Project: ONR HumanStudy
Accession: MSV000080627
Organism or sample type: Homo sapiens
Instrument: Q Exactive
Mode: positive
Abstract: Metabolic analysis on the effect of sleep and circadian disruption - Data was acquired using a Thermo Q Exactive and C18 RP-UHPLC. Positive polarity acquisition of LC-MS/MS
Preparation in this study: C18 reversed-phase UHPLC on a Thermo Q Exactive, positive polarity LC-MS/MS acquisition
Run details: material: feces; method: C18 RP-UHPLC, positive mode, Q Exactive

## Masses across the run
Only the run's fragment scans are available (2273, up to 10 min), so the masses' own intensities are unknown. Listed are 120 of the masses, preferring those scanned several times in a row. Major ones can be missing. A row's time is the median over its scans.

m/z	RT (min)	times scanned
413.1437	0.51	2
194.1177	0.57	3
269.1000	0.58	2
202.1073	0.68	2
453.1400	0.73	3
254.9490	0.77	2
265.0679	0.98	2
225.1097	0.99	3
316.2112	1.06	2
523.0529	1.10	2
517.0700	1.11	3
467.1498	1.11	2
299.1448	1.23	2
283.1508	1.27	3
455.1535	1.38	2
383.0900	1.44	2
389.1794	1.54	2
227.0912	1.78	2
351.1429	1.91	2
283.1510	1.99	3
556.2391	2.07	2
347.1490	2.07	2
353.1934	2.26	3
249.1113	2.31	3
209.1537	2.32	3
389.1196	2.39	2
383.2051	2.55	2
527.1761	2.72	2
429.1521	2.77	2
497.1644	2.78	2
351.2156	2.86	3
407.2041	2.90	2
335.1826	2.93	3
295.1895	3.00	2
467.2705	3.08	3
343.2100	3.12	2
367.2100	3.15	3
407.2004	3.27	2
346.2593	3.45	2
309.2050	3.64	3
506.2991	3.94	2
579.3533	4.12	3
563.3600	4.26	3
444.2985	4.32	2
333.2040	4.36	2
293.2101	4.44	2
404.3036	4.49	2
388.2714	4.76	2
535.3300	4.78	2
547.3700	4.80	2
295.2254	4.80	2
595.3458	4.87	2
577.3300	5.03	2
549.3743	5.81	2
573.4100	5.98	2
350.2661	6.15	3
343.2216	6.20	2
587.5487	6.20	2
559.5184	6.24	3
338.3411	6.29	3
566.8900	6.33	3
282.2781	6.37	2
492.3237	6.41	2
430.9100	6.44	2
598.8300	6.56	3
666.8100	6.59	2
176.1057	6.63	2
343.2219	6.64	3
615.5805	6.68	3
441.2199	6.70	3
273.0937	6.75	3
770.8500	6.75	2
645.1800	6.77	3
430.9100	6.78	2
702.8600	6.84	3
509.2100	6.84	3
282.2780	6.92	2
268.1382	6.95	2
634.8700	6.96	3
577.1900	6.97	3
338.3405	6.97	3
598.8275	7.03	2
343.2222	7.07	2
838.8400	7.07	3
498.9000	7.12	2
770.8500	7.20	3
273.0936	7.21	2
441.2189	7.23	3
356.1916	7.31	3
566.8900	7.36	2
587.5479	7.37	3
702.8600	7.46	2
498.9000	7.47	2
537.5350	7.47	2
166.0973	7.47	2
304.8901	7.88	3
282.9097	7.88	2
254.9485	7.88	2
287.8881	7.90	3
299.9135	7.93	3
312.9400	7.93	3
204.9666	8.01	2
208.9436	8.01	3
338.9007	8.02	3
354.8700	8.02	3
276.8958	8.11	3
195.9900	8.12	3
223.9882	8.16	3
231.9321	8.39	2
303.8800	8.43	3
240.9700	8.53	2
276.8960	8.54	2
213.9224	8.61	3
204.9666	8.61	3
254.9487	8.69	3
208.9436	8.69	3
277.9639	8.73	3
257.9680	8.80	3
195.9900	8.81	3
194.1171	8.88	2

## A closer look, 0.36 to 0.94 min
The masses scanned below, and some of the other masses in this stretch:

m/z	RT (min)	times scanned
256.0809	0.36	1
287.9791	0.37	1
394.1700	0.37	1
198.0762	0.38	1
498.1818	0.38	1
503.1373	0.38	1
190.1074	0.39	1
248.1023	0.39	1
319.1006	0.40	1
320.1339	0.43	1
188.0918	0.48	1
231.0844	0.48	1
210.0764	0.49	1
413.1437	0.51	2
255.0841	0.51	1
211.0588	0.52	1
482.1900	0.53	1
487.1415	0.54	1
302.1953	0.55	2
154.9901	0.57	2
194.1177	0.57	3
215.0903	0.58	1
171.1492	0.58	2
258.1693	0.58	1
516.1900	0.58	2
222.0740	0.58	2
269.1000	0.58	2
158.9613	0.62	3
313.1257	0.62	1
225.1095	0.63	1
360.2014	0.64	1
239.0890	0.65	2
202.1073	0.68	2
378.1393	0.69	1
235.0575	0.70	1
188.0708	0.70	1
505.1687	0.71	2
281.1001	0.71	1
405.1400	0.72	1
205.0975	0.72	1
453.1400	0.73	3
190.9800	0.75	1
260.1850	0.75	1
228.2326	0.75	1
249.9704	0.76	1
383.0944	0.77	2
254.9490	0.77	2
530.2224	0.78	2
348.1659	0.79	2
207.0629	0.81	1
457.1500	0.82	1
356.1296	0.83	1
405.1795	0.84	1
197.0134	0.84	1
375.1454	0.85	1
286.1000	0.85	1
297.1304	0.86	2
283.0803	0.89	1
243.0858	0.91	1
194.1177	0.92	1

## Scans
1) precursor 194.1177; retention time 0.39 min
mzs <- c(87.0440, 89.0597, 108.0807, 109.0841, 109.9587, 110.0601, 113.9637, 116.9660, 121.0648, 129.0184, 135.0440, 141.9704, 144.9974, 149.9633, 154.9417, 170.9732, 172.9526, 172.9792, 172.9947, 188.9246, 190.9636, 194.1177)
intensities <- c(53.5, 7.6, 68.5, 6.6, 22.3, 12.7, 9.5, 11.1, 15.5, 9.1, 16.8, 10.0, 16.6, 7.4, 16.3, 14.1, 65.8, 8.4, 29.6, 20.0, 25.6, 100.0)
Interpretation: Tentative composition C11H16NO2+.

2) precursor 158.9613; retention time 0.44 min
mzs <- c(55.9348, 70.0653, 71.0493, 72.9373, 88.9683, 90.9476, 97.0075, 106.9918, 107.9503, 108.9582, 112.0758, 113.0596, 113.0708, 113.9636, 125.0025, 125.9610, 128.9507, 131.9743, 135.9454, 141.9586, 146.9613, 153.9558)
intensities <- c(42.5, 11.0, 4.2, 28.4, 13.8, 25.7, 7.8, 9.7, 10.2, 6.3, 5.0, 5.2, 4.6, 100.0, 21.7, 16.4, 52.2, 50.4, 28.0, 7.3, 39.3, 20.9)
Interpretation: Reads as salt cluster ion. Estimated probability 0.80.

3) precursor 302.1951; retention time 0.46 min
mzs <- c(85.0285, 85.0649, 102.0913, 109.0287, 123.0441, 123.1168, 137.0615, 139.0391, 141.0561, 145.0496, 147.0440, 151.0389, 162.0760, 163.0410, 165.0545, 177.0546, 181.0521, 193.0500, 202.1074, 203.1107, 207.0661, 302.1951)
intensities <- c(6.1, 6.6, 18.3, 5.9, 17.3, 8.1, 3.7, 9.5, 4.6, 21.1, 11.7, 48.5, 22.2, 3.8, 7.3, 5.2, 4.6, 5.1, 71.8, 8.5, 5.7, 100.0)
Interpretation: Tentative composition C15H28NO5+. Estimated probability 0.56.
Annotated peaks:
m/z 85.0285 C4H5O2+
m/z 85.0649 C5H9O+
m/z 102.0913 C5H12NO+
m/z 109.0287 C6H5O2+
m/z 123.0441 C7H7O2+
m/z 123.1168 C9H15+
m/z 139.0391 C7H7O3+
m/z 141.0561 C7H9O3+
m/z 145.0496 C6H9O4+
m/z 147.0440 C9H7O2+
m/z 151.0389 C8H7O3+
m/z 162.0760 C6H12NO4+
m/z 165.0545 C9H9O3+
m/z 202.1074 C9H16NO4+
m/z 302.1951 C15H28NO5+ (precursor)
Candidates for C15H27NO5 [M+H]+, with the chance of each:
22% CC1(C)CC(O)CC(C)(C)N1CCOC(=O)CCC(=O)O
8% CC1(C)CC(O)CC(C)(C)N1CCOC(=O)CCOC=O
70% other

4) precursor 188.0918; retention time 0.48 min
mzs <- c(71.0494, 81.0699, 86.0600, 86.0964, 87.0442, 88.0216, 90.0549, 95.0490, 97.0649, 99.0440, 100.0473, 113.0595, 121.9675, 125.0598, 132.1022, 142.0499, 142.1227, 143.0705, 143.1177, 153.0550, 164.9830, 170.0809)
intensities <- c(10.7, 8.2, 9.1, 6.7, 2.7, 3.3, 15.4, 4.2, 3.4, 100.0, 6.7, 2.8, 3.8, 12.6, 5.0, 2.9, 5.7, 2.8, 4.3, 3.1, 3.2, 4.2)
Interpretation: Tentatively 2-(4-oxopentanoylamino)propanoic acid, CC(=O)CCC(=O)NC(C)C(=O)O (C8H13NO4, [M+H]+). Estimated probability 0.56.
Annotated peaks:
m/z 71.0494 C4H7O+
m/z 81.0699 C6H9+
m/z 86.0600 C4H8NO+
m/z 86.0964 C5H12N+
m/z 90.0549 C3H8NO2+ (C5H6O2 lost)
m/z 95.0490 C6H7O+ (C2H7NO3 lost)
m/z 99.0440 C5H7O2+ (C3H7NO2 lost)
m/z 125.0598 C7H9O2+ (CH5NO2 lost)
m/z 132.1022 C6H14NO2+ (C2O2 lost)
m/z 170.0809 C8H12NO3+ (H2O lost)
Candidates for C8H13NO4 [M+H]+, with the chance of each:
56% 2-(4-oxopentanoylamino)propanoic acid, CC(=O)CCC(=O)NC(C)C(=O)O
44% other

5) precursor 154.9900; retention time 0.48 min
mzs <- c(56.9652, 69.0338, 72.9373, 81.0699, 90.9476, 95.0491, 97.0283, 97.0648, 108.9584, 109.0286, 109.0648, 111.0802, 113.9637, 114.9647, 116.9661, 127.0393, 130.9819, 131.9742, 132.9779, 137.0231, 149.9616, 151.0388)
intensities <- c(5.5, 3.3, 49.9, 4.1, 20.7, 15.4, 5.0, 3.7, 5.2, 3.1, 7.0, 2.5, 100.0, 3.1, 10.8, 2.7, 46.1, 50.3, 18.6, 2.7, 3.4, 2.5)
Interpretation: Reads as iron adduct ion (FeC4H7N2O+). Estimated probability 0.94.

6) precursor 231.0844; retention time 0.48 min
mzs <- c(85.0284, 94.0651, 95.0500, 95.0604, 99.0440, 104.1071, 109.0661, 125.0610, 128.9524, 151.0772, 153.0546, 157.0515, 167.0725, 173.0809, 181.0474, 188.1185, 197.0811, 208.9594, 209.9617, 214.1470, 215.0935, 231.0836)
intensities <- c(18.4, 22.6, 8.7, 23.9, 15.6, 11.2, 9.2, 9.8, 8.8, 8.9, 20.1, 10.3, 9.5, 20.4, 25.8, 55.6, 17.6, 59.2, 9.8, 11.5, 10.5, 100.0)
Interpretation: By mass alone: 95.0604 C5H7N2+, 94.0651 C6H8N+, 85.0284 C4H5O2+.

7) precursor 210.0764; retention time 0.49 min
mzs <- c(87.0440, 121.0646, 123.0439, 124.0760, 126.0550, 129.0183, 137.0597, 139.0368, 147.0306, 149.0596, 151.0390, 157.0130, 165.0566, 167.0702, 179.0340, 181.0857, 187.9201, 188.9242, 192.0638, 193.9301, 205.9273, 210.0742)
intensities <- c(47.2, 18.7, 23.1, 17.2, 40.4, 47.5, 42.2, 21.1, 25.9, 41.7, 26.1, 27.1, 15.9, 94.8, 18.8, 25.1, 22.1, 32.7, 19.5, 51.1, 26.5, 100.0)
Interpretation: Tentative composition C10H12NO4+. Estimated probability 0.82.
Annotated peaks:
m/z 87.0440 C4H7O2+
m/z 121.0646 C8H9O+ (C2H3NO3 lost)
m/z 123.0439 C7H7O2+ (C3H5NO2 lost)
m/z 124.0760 C7H10NO+ (C3H2O3 lost)
m/z 126.0550 C6H8NO2+ (C4H4O2 lost)
m/z 129.0183 C5H5O4+ (C5H7N lost)
m/z 137.0597 C8H9O2+ (C2H3NO2 lost)
m/z 149.0596 C9H9O2+ (CH3NO2 lost)
m/z 151.0390 C8H7O3+ (C2H5NO lost)
m/z 167.0702 C9H11O3+ (HNCO lost)
m/z 179.0340 C9H7O4+ (CH5N lost)
m/z 192.0638 C10H10NO3+ (H2O lost)
m/z 210.0742 C10H12NO4+ (precursor)

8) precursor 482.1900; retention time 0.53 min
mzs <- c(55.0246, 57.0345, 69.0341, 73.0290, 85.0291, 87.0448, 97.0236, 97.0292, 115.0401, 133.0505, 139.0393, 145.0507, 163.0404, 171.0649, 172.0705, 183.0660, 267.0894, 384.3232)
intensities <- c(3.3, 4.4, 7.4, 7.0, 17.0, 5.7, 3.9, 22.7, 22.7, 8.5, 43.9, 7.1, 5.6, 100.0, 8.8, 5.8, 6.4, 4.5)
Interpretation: C19H32NO13+; most likely C19H28O13 as [M+NH4]+. No structure assigned. Estimated probability 0.99. Likely class: Organooxygen compounds.
Annotated peaks:
m/z 57.0345 C3H5O+
m/z 69.0341 C4H5O+
m/z 73.0290 C3H5O2+
m/z 85.0291 C4H5O2+
m/z 87.0448 C4H7O2+
m/z 97.0292 C5H5O2+
m/z 115.0401 C5H7O3+
m/z 133.0505 C5H9O4+
m/z 139.0393 C7H7O3+
m/z 145.0507 C6H9O4+
m/z 163.0404 C9H7O3+
m/z 171.0649 C8H11O4+
m/z 183.0660 C9H11O4+
Candidates for C19H28O13 [M+NH4]+, with the chance of each:
15% COc1cc(OC2OC(COC3OCC(O)C(O)C3O)C(O)C(O)C2O)cc(OC)c1O (in silico)
8% COc1cc(O)cc(OC)c1OC1OC(COC2OCC(O)C(O)C2O)C(O)C(O)C1O
77% other

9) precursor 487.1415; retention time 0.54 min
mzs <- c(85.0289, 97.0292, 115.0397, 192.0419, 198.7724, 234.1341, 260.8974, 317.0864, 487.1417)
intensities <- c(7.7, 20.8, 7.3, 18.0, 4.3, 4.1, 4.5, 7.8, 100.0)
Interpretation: C19H28NaO13+; most likely C19H28O13 as [M+Na]+. No structure assigned. Estimated probability 0.93. Likely class: Organooxygen compounds. This ion alone may not settle the call.
Annotated peaks:
m/z 85.0289 C4H5O2+
m/z 97.0292 C5H5O2+
m/z 115.0397 C5H7O3+
m/z 487.1417 C19H28NaO13+ (precursor)

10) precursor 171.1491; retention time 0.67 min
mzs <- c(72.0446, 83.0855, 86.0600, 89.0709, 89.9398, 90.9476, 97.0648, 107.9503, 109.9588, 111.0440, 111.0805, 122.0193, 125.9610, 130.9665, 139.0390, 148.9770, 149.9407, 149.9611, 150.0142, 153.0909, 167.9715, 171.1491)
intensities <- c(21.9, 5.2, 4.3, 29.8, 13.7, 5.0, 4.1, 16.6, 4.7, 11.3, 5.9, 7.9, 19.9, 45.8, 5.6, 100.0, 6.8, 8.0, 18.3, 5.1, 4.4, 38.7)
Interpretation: Tentative composition C9H19N2O+. Some main peaks are unassigned, so the spectrum may be mixed.

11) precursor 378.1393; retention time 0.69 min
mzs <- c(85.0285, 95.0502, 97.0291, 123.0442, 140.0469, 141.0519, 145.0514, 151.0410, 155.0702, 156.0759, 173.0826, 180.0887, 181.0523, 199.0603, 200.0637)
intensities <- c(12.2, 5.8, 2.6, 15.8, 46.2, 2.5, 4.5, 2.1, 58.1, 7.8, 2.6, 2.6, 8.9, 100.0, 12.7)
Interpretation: Glucosyringic acid, COc1cc(C(=O)O)cc(OC)c1OC1OC(CO)C(O)C(O)C1O or a close isomer (C15H20O10, [M+NH4]+). Estimated probability 0.94. Likely class: Tannins.
Annotated peaks:
m/z 85.0285 C4H5O2+
m/z 95.0502 C6H7O+
m/z 123.0442 C7H7O2+
m/z 155.0702 C8H11O3+
m/z 199.0603 C9H11O5+
Candidates for C15H20O10 [M+NH4]+, with the chance of each:
40% Glucosyringic acid, COc1cc(C(=O)O)cc(OC)c1OC1OC(CO)C(O)C(O)C1O
12% Benzoic acid + 1O, 2MeO, O-Hex, COc1cc(C(=O)OC2OC(CO)C(O)C(O)C2O)cc(OC)c1O
48% other

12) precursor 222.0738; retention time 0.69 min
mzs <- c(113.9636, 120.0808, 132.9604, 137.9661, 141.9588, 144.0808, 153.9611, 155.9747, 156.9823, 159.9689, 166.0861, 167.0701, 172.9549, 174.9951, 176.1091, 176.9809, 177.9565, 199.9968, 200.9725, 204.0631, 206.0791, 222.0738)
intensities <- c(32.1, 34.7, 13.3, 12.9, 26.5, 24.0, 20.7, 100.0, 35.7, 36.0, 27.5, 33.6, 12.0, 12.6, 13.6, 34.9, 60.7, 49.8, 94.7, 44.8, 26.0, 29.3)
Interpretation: Tentative composition C9H13NNaO4+. Some main peaks are unassigned, so the spectrum may be mixed.

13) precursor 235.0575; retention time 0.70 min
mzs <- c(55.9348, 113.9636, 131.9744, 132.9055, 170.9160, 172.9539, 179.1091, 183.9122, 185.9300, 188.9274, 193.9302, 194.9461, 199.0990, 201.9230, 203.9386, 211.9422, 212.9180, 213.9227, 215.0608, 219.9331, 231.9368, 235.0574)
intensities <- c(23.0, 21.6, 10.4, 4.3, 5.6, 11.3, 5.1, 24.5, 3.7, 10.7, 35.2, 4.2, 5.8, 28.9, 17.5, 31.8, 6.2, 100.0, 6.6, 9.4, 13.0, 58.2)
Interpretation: Reads as inorganic or metal-containing ion. This scan alone may not settle the call. Estimated probability 0.78.

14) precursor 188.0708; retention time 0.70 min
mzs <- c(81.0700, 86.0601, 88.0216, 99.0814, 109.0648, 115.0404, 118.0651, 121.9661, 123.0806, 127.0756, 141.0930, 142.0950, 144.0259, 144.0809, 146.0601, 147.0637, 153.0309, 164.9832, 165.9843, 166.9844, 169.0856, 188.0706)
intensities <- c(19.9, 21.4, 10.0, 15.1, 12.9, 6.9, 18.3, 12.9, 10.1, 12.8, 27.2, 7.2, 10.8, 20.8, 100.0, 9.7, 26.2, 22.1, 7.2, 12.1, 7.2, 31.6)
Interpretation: Tentative composition C11H10NO2+.

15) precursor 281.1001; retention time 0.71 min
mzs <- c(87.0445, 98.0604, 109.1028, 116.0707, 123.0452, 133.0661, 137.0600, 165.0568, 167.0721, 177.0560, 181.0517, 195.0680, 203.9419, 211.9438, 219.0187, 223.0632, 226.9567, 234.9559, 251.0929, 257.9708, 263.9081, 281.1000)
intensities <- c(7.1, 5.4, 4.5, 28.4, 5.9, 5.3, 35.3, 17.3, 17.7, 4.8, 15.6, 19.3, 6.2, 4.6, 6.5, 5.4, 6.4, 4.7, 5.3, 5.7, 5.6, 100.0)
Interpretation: By mass alone: 116.0707 C5H10NO2+, 87.0445 C4H7O2+.

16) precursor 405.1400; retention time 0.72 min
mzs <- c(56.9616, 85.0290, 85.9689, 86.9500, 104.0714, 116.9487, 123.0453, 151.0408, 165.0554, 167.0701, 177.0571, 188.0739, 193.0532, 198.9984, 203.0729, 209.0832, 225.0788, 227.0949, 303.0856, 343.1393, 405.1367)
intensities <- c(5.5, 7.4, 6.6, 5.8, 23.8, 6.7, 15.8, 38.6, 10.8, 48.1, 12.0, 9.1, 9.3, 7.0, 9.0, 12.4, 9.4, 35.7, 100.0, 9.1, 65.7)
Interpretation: Tentative composition C15H26NaO11+. This ion alone may not settle the call. Estimated probability 0.55.
Annotated peaks:
m/z 85.0290 C4H5O2+
m/z 123.0453 C7H7O2+
m/z 165.0554 C9H9O3+
m/z 167.0701 C9H11O3+
m/z 343.1393 C14H24NaO8+ (CH2O3 lost)
m/z 405.1367 C15H26NaO11+ (precursor)

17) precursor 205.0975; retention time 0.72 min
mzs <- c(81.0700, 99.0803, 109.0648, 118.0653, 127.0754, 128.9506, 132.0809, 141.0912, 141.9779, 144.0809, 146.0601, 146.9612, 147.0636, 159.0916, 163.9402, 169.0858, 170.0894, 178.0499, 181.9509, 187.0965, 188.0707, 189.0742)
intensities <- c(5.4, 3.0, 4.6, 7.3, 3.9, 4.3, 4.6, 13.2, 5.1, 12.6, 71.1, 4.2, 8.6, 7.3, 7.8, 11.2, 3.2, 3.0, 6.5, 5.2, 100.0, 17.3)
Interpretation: C11H12N2O2, [M+H]+: Tryptophan or an isomer (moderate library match). NC(Cc1c[nH]c2ccccc12)C(=O)O Could also be O=C(O)CNCc1c[nH]c2ccccc12. Compound class: Organoheterocyclic compounds > Indoles and derivatives.
Annotated peaks:
m/z 118.0653 C8H8N+ (C3H5NO2 lost)
m/z 132.0809 C9H10N+ (C2H3NO2 lost)
m/z 144.0809 C10H10N+ (CH3NO2 lost)
m/z 146.0601 C9H8NO+ (C2H5NO lost)
m/z 159.0916 C10H11N2+ (CH2O2 lost)
m/z 188.0707 C11H10NO2+ (NH3 lost)

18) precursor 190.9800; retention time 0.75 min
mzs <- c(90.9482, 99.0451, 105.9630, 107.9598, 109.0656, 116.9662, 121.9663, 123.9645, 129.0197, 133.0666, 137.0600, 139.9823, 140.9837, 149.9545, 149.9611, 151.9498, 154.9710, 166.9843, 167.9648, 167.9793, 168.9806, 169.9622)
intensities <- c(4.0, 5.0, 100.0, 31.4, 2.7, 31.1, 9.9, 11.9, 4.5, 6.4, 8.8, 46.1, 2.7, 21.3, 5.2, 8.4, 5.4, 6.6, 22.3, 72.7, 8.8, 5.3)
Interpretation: Reads as inorganic or metal-containing ion. Estimated probability 0.80.

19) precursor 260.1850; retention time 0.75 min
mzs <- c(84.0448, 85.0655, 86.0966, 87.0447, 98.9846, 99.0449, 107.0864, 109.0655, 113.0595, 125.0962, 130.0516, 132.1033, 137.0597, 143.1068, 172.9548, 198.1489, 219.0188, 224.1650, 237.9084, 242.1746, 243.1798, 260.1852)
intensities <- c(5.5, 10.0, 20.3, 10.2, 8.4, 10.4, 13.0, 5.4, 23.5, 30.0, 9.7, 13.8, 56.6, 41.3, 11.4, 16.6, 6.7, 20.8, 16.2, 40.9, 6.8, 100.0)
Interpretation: Tentative composition C13H26NO4+. Estimated probability 0.69.
Annotated peaks:
m/z 84.0448 C4H6NO+
m/z 85.0655 C5H9O+
m/z 86.0966 C5H12N+
m/z 87.0447 C4H7O2+
m/z 99.0449 C5H7O2+
m/z 107.0864 C8H11+
m/z 109.0655 C7H9O+
m/z 113.0595 C6H9O2+
m/z 132.1033 C6H14NO2+
m/z 137.0597 C8H9O2+
m/z 143.1068 C8H15O2+
m/z 198.1489 C11H20NO2+ (C2H6O2 lost)
m/z 224.1650 C13H22NO2+ (2 H2O lost)
m/z 242.1746 C13H24NO3+ (H2O lost)
m/z 260.1852 C13H26NO4+ (precursor)

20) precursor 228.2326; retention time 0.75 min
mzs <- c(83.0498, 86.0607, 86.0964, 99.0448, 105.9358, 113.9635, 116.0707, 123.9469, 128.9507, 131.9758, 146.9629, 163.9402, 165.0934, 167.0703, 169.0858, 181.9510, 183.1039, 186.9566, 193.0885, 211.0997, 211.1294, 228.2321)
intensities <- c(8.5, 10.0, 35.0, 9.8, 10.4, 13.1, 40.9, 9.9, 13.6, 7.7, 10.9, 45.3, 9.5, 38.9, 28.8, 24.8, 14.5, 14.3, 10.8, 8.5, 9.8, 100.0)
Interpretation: Tentative composition C14H30NO+. This scan alone may not settle the call. Some main peaks are unassigned, so the spectrum may be mixed.

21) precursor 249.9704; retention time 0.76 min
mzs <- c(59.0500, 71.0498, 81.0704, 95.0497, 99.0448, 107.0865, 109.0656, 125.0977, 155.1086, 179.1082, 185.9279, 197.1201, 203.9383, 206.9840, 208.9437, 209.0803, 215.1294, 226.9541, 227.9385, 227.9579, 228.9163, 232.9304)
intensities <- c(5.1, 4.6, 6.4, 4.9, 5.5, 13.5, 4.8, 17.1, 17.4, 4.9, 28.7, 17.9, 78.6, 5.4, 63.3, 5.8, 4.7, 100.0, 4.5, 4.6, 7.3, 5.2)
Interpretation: Reads as inorganic or metal-containing ion. Estimated probability 0.80.

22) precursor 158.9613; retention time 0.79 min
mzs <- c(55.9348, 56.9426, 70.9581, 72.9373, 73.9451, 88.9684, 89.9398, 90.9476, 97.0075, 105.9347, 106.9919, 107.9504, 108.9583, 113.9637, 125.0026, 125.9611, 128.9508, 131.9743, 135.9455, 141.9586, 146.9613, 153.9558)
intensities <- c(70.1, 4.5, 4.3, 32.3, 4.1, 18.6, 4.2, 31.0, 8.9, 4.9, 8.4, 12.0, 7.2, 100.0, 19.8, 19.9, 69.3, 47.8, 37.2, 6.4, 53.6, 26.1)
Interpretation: Reads as inorganic or metal-containing ion. Estimated probability 0.80.

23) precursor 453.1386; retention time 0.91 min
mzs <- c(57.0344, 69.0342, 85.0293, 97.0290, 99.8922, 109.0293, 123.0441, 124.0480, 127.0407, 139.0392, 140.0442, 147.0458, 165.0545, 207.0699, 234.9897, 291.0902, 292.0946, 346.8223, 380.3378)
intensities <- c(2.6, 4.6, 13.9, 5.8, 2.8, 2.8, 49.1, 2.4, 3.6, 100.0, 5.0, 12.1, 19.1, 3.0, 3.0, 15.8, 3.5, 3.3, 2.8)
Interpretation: C21H25O11+; most likely C21H24O11 as [M+H]+. No structure assigned. Estimated probability 0.98. Likely class: Flavonoids.
Annotated peaks:
m/z 69.0342 C4H5O+
m/z 85.0293 C4H5O2+
m/z 97.0290 C5H5O2+
m/z 123.0441 C7H7O2+
m/z 139.0392 C7H7O3+
m/z 165.0545 C9H9O3+
Candidates for C21H24O11 [M+H]+, with the chance of each:
50% Catechin 7-O-glucopyranoside, OCC1OC(Oc2cc(O)c3c(c2)OC(c2ccc(O)c(O)c2)C(O)C3)C(O)C(O)C1O
17% Catechin-5-O-glucoside, OCC1OC(Oc2cc(O)cc3c2CC(O)C(c2ccc(O)c(O)c2)O3)C(O)C(O)C1O
7% Catechin 4'-O-glucopyranoside, OCC1OC(Oc2ccc(C3Oc4cc(O)cc(O)c4CC3O)cc2O)C(O)C(O)C1O
5% Catechin 3'-glucoside, OCC1OC(Oc2cc(C3Oc4cc(O)cc(O)c4CC3O)ccc2O)C(O)C(O)C1O
21% other

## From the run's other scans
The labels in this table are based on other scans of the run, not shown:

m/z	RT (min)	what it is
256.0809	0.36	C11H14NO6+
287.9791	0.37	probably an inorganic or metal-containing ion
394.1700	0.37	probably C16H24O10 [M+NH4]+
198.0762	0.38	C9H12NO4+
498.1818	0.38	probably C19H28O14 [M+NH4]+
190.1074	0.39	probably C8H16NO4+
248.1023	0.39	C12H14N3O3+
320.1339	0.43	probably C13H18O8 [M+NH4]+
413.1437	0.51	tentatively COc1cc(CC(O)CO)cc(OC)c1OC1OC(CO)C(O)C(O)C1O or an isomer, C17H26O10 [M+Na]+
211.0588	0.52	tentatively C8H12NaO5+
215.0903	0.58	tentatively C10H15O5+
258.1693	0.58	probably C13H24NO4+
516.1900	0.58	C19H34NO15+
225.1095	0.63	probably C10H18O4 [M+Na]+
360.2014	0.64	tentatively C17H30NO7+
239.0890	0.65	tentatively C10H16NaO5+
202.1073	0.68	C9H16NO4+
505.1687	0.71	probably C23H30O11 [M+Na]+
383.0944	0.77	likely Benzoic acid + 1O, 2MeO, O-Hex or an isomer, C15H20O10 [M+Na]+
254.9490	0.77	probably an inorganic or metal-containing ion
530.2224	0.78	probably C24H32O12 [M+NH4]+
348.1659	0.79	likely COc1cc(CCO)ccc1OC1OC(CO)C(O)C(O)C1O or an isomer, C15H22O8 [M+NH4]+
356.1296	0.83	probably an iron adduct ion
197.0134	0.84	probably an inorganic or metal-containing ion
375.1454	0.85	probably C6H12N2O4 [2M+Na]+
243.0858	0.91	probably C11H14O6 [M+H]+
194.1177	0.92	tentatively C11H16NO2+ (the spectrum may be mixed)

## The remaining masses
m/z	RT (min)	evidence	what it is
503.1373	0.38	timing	probably [M+Na]+ of the molecule that gives 498.1818 (C19H28O14)
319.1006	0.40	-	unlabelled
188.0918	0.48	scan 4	tentatively 2-(4-oxopentanoylamino)propanoic acid, C8H13NO4 [M+H]+
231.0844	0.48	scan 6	unlabelled
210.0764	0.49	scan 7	tentatively C10H12NO4+
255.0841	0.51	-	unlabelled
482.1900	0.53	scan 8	probably C19H28O13 [M+NH4]+
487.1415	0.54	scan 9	probably C19H28O13 [M+Na]+
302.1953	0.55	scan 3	tentatively C15H28NO5+
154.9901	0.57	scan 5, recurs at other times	probably an iron adduct ion (perhaps background, or a peak's tail)
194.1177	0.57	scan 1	tentatively C11H16NO2+
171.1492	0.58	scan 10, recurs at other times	tentatively C9H19N2O+ (the spectrum may be mixed) (perhaps background, or a peak's tail)
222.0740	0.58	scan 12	tentatively C9H13NNaO4+ (the spectrum may be mixed)
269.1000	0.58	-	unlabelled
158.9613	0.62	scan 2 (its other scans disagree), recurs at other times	probably a salt cluster ion (perhaps background, or a peak's tail)
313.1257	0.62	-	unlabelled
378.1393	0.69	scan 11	Glucosyringic acid or an isomer, C15H20O10 [M+NH4]+
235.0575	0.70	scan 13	probably an inorganic or metal-containing ion
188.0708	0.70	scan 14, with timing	probably [M+H-NH3]+ of the molecule that gives 205.0975 (tentatively Tryptophan or an isomer)
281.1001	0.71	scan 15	unlabelled
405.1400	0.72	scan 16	tentatively C15H26NaO11+
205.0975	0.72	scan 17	tentatively Tryptophan or an isomer, C11H12N2O2 [M+H]+
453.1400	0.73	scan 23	probably C21H24O11 [M+H]+
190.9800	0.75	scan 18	probably an inorganic or metal-containing ion
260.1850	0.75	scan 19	tentatively C13H26NO4+
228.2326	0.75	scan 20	tentatively C14H30NO+ (the spectrum may be mixed)
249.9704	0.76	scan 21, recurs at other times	probably an inorganic or metal-containing ion (perhaps background, or a peak's tail)
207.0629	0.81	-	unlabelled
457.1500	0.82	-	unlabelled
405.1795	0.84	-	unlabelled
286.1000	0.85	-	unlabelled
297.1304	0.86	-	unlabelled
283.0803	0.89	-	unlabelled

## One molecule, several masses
- At 0.38 min, 2 masses probably come from one molecule, C19H28O14: 498.1818 [M+NH4]+ and 503.1373 [M+Na]+.
- At 0.72 min, 2 masses probably come from one molecule, tentatively Tryptophan or an isomer (C11H12N2O2): 205.0975 [M+H]+ and 188.0708 [M+H-NH3]+.